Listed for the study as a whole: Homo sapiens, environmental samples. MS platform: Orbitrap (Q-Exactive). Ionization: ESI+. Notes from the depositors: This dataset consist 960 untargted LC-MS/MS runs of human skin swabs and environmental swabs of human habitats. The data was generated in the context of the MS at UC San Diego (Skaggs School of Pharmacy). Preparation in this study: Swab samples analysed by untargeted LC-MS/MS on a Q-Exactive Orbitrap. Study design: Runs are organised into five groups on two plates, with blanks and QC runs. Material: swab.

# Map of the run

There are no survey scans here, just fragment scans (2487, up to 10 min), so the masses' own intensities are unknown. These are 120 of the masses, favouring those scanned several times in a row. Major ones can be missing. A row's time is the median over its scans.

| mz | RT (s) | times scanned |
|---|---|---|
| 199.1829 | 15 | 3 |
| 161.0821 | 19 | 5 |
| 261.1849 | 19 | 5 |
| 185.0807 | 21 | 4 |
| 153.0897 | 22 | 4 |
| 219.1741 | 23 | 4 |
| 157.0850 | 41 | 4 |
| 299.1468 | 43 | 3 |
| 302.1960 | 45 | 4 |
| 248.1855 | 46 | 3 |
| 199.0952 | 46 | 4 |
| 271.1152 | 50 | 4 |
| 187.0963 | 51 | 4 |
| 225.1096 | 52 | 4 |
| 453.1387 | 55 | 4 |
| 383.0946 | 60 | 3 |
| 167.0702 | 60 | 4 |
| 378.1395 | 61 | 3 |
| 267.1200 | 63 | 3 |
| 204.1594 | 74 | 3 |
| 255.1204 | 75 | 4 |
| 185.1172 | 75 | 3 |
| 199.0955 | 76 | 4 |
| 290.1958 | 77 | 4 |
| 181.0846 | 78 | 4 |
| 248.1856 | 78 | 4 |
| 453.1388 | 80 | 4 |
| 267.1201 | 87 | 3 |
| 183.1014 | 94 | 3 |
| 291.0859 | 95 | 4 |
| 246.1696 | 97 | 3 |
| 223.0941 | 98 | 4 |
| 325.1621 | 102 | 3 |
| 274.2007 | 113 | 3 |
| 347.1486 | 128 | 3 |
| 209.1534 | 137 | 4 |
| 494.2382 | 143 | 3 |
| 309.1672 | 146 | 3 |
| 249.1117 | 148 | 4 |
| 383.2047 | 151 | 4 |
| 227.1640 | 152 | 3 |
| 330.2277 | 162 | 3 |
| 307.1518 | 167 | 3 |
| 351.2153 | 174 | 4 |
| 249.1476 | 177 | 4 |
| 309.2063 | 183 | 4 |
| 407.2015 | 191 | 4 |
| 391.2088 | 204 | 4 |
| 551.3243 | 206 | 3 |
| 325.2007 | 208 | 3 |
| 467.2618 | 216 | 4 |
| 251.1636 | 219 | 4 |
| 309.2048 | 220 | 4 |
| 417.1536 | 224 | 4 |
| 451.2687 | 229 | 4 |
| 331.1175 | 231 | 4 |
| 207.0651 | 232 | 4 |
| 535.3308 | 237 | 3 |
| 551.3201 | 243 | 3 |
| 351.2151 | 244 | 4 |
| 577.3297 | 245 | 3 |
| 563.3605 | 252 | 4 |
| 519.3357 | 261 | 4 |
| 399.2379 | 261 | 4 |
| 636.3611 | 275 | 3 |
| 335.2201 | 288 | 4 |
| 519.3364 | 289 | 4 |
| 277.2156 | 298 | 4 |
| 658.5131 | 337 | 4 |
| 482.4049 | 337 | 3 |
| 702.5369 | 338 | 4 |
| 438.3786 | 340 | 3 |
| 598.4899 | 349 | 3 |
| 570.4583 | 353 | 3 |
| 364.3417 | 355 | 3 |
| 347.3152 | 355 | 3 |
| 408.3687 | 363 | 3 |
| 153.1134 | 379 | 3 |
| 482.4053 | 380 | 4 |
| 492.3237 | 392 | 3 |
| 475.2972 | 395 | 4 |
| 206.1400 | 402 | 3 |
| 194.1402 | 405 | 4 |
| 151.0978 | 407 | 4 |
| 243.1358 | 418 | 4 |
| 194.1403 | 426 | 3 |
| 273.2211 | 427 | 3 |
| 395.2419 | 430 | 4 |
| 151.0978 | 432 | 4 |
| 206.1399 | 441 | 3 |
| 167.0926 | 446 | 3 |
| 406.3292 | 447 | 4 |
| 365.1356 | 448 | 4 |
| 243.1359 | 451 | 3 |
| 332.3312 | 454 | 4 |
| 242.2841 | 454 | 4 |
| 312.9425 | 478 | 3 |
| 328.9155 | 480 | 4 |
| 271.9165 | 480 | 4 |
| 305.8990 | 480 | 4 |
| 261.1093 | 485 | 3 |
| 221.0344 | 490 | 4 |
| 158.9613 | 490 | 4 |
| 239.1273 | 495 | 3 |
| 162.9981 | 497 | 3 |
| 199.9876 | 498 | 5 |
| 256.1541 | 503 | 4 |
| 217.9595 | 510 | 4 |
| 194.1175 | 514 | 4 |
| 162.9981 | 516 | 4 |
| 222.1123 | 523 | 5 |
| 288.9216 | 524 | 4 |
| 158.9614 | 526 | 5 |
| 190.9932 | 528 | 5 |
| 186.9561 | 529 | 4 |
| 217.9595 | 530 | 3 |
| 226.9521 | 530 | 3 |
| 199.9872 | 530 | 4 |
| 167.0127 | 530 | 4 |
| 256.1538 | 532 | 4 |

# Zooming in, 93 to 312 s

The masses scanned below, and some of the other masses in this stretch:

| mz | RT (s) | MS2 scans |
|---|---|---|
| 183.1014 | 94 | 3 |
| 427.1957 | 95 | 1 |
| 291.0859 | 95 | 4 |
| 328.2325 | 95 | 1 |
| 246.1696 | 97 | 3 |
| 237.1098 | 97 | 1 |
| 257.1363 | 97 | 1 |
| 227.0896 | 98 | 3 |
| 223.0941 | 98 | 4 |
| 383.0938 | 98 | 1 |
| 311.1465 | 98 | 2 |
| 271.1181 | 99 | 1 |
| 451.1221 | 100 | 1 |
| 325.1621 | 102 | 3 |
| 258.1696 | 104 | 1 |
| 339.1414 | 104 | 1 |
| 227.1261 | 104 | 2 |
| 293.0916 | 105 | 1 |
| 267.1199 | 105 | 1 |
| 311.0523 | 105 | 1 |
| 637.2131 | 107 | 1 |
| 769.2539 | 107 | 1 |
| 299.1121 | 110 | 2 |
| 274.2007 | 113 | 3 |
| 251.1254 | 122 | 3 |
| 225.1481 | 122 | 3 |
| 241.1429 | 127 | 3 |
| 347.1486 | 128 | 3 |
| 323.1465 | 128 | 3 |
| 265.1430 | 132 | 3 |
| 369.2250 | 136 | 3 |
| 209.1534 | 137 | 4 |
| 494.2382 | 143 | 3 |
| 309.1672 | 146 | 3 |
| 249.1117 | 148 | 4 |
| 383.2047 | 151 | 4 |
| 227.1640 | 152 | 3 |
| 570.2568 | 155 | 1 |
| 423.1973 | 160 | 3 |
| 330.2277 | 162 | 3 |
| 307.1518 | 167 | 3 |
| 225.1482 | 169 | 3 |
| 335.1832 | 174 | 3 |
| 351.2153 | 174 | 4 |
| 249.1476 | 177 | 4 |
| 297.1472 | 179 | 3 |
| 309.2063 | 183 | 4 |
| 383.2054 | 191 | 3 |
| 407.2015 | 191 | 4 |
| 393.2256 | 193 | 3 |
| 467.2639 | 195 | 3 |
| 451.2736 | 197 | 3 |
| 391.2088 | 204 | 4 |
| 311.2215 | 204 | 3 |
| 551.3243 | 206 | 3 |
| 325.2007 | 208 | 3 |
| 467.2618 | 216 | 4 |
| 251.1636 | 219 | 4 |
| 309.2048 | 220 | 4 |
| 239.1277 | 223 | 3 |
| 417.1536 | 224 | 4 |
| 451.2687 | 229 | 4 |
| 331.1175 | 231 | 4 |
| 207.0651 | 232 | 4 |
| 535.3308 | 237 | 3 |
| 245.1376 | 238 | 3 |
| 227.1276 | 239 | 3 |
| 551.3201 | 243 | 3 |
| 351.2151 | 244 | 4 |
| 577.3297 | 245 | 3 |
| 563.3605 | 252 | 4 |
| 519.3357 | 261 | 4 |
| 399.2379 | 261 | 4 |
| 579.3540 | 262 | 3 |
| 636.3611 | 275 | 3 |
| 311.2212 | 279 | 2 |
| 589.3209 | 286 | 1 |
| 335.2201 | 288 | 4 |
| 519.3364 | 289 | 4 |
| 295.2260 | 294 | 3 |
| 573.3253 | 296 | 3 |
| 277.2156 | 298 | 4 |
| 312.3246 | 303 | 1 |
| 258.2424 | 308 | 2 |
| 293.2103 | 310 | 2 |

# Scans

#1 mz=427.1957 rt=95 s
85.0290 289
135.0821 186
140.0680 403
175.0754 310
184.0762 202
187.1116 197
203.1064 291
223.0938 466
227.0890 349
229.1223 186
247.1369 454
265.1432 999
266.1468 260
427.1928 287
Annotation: Neutral losses: C6H10O5 to 265.1432. Ion C21H31O9+, likely [M+H]+ of C21H30O9; structure open. Some main peaks are unassigned, so the spectrum may be mixed.

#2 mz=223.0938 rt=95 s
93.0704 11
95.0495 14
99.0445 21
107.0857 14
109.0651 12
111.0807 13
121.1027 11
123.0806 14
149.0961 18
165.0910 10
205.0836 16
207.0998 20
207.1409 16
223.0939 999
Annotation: Neutral losses: H2O to 205.0836. Ion C10H16NaO4+, likely [M+Na]+ of C10H16O4; structure open.

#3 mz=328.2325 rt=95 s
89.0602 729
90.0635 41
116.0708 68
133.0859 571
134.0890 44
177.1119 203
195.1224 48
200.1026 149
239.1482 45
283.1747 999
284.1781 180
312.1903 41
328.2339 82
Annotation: Neutral losses: C2H7N to 283.1747. [M+NH4]+ of C14H30O7; best candidate, uncertain: CCOCCOCCOCCOCCOCCOCCO. Class: Organooxygen compounds.
Ranked candidates for C14H30O7 [M+NH4]+: CCOCCOCCOCCOCCOCCOCCO, p=61%; something else, p=39%

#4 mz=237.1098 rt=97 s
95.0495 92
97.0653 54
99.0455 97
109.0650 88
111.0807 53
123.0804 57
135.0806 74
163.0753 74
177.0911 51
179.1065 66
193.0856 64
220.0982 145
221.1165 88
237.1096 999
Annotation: Tentative composition C11H18NaO4+. This scan alone may not settle the call.

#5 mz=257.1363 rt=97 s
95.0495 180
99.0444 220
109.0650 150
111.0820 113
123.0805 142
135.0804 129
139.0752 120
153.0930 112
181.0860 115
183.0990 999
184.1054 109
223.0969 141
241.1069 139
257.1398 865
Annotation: Candidate ion formulas, none certain: C11H22NaO5+, score 0.10.

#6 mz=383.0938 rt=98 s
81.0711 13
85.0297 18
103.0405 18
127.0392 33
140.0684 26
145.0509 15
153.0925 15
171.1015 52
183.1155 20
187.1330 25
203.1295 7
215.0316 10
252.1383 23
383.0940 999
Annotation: Tentative composition C15H20NaO10+. This scan alone may not settle the call.

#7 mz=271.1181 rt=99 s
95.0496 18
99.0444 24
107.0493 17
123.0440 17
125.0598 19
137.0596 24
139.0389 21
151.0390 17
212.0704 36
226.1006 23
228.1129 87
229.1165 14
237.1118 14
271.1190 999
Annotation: Neutral losses: HNCO to 228.1129. By mass alone: 125.0598 C7H9O2+, 123.0440 C7H7O2+, 99.0444 C5H7O2+, 95.0496 C6H7O+. Candidate ion formulas, none certain: C14H15N4O2+, score 0.67. Top candidate: [M+H]+ of C14H14N4O2.

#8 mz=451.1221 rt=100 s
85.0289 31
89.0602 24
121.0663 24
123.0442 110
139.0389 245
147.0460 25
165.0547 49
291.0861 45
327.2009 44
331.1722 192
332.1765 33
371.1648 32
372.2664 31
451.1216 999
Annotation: Neutral losses: SO3 to 371.1648. By mass alone: 139.0389 C7H7O3+, 123.0442 C7H7O2+, 89.0602 C4H9O2+, 85.0289 C4H5O2+.

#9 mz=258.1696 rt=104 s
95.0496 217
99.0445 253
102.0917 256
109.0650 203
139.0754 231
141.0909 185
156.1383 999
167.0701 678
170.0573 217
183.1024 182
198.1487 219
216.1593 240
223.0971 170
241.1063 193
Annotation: Neutral losses: C2H2O to 216.1593, C2H4O2 to 198.1487. Tentative composition C13H24NO4+.

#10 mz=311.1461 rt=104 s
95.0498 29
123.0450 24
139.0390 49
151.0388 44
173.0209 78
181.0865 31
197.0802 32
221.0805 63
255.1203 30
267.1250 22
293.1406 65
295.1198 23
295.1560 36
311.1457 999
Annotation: Tentative composition C14H24NaO6+. This scan alone may not settle the call.

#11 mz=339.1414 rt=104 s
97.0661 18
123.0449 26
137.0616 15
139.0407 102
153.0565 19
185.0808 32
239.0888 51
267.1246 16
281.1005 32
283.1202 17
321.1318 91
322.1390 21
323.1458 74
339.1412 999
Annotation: Neutral losses: H2O to 321.1318. Tentative composition C15H24NaO7+. This scan alone may not settle the call.

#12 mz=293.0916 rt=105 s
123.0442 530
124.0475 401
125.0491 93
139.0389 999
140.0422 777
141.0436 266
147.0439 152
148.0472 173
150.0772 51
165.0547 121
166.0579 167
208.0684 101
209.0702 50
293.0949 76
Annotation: By mass alone: 150.0772 C6H8N5+, 139.0389 C7H7O3+, 123.0442 C7H7O2+.

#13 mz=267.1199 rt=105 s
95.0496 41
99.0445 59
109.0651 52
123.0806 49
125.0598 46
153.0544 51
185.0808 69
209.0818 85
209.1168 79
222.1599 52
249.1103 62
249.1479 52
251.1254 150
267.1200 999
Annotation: Neutral losses: H2O to 249.1103. Tentative composition C12H20NaO5+.

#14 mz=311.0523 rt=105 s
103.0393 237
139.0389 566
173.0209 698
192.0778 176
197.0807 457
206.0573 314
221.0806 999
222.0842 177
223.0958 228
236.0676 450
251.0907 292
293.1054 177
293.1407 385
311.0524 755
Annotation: The ion is C15H12NaO6+. Another ion of the same compound would help confirm this.

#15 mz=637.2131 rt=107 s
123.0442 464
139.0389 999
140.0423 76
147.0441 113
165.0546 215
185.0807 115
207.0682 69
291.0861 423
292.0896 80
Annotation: By mass alone: 139.0389 C7H7O3+, 123.0442 C7H7O2+.

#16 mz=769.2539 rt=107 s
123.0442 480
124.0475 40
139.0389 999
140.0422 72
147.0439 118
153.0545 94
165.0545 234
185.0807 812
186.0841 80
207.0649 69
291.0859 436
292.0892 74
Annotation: Tentative composition C35H45O19+.

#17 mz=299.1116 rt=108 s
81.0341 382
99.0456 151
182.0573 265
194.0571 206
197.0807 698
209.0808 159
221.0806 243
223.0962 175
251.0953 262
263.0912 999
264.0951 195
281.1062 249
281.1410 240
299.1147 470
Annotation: Neutral losses: 2 H2O to 263.0912. Tentative composition C14H19O7+. This scan alone may not settle the call.

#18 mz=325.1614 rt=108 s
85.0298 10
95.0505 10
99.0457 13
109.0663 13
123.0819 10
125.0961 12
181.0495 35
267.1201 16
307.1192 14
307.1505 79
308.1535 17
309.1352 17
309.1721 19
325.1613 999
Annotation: Neutral losses: H2O to 307.1505. Ion C15H26NaO6+, likely [M+Na]+ of C15H26O6; structure open.

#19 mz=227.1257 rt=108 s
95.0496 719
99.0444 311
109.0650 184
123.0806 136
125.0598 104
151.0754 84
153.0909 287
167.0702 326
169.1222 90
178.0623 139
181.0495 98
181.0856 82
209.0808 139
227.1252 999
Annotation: Not annotated.

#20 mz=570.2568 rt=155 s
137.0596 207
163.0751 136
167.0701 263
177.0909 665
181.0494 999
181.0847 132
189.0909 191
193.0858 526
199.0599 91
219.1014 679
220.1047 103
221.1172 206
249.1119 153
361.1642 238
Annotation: Ion C27H40NO12+, likely [M+NH4]+ of C27H36O12; structure open.

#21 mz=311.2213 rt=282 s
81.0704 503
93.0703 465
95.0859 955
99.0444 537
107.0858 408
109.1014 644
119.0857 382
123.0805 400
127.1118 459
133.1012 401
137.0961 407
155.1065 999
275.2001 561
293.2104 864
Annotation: The ion is C18H31O4+.

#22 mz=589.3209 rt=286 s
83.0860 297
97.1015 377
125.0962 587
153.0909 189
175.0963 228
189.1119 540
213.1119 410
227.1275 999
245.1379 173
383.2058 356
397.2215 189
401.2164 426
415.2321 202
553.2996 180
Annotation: The ion is C29H49O12+.

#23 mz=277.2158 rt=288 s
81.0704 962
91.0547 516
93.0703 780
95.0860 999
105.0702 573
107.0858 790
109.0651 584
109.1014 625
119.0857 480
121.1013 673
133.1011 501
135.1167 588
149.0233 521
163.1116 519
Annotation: Tentative: FA 18:4 (C18H28O2, [M+H]+). Compound class: fatty acid.

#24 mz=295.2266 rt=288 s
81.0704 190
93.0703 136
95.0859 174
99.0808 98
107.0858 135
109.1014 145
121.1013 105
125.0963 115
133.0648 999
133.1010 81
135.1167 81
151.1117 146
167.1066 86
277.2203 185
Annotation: The ion is C18H31O3+.

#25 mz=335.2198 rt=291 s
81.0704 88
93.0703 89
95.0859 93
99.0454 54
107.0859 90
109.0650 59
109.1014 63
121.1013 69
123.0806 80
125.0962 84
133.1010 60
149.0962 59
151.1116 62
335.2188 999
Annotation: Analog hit: FA 18:3;O2 | [M+H-H2O]+ | delta +42.0106 | +C2H2O. That gives C20H31O4+. Treat the relationship as a lead only.

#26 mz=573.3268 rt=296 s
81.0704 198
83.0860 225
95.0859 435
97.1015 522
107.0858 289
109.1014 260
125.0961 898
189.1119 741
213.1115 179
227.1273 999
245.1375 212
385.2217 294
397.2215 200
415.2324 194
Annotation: Tentative composition C29H49O11+. Another ion of the same compound would help confirm this.

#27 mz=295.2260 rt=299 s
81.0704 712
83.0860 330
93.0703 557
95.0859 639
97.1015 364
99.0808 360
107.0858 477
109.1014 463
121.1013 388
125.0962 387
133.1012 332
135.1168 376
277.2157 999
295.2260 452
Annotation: The ion is C18H31O3+.

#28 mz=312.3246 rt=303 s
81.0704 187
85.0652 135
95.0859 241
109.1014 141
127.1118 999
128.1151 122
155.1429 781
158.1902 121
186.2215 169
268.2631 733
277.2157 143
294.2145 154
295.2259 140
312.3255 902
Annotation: The ion is C20H42NO+.

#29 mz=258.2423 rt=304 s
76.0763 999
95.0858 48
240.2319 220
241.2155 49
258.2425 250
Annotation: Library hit: Lauric isopropanolamide; C15H31NO2; [M+H]+; CCCCCCCCCCCC(=O)NCC(C)O. Chain, branch and double-bond positions are not determined. Belongs to Lipids and lipid-like molecules > Fatty Acyls.

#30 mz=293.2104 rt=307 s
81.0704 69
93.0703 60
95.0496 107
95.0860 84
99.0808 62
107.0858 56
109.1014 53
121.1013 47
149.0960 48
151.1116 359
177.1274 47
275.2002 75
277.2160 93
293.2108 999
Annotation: The ion is C18H29O3+. Class: Fatty Acyls.

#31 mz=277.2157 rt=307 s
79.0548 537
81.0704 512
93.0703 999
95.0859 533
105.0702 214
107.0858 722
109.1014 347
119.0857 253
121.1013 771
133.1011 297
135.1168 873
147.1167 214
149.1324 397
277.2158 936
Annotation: The ion is C18H29O2+.

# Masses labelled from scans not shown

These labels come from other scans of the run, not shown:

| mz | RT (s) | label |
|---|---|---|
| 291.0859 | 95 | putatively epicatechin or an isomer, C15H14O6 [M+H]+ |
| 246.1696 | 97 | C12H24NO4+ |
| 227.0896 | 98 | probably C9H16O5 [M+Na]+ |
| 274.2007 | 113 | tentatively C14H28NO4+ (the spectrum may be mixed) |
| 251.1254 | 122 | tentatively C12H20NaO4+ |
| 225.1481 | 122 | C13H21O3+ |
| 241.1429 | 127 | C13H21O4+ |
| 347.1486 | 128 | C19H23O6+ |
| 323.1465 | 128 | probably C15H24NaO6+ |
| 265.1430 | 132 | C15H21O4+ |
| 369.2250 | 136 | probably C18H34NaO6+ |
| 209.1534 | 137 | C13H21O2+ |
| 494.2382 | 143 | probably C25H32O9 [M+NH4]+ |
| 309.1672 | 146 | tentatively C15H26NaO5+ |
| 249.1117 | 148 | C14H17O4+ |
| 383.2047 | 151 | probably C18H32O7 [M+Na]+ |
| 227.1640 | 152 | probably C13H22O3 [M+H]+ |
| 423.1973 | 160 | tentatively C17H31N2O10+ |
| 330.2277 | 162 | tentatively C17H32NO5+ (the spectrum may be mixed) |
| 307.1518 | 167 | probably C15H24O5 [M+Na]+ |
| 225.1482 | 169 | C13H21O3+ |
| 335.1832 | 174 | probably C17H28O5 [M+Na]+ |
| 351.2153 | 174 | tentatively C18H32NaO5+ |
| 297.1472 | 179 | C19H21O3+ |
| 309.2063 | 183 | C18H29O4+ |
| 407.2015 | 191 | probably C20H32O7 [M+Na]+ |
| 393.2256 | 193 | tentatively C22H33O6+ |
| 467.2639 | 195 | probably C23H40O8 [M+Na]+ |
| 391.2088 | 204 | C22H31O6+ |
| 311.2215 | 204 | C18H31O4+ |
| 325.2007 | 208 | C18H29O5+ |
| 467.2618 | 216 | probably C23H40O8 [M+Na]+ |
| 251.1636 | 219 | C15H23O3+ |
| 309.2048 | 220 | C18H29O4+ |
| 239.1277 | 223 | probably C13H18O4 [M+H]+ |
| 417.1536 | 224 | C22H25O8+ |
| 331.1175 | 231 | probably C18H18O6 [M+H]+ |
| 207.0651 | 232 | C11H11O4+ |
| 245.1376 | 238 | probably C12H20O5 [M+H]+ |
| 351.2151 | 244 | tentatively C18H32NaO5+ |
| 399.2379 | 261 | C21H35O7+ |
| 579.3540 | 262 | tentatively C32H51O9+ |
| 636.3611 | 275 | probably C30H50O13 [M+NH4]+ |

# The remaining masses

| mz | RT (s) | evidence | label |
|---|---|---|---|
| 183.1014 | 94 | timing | probably [M+H-H2O]+ of the molecule that gives 223.0941 (C10H16O4) |
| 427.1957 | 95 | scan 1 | probably C21H30O9 [M+H]+ (the spectrum may be mixed) |
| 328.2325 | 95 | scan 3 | tentatively CCOCCOCCOCCOCCOCCOCCO, C14H30O7 [M+NH4]+, usually a lab contaminant |
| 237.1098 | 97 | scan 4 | tentatively C11H18NaO4+ |
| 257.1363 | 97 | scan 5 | not assigned |
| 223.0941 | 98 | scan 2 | probably C10H16O4 [M+Na]+ |
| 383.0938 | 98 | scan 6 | tentatively C15H20NaO10+ |
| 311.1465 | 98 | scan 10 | tentatively C14H24NaO6+ |
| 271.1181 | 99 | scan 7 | not assigned |
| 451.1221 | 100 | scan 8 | not assigned |
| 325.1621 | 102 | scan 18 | probably C15H26O6 [M+Na]+ |
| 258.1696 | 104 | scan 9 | tentatively C13H24NO4+ |
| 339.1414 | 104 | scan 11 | tentatively C15H24NaO7+ |
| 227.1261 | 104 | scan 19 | not assigned |
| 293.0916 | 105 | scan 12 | not assigned |
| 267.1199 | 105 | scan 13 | tentatively C12H20NaO5+ |
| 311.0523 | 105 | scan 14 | probably C15H12NaO6+ |
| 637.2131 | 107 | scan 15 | not assigned |
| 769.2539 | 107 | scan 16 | tentatively C35H45O19+ |
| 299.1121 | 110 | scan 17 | tentatively C14H19O7+ |
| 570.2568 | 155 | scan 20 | probably C27H36O12 [M+NH4]+ |
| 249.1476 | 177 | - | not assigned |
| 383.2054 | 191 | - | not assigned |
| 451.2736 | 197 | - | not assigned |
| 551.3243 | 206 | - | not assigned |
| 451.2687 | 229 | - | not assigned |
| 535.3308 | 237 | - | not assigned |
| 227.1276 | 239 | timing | probably [M+H-H2O]+ of the molecule that gives 245.1376 (C12H20O5) |
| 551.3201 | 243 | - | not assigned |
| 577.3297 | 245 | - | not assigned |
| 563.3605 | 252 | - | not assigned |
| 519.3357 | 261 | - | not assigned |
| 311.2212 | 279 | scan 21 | C18H31O4+ |
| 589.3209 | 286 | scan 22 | C29H49O12+ |
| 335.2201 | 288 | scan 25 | C20H31O4+ |
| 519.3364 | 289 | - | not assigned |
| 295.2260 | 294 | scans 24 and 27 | C18H31O3+ |
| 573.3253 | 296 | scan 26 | tentatively C29H49O11+ |
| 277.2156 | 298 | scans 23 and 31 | tentatively FA 18:4 or an isomer, C18H28O2 [M+H]+ |
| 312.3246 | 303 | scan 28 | C20H42NO+ |
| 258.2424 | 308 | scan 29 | putatively Lauric isopropanolamide or an isomer, C15H31NO2 [M+H]+ |
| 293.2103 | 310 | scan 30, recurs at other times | C18H29O3+ (perhaps background, or a peak's tail) |

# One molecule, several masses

- At 98 s, 2 masses probably come from one molecule, C10H16O4: 223.0941 [M+Na]+ and 183.1014 [M+H-H2O]+.
- At 238 s, 2 masses probably come from one molecule, C12H20O5: 245.1376 [M+H]+ and 227.1276 [M+H-H2O]+.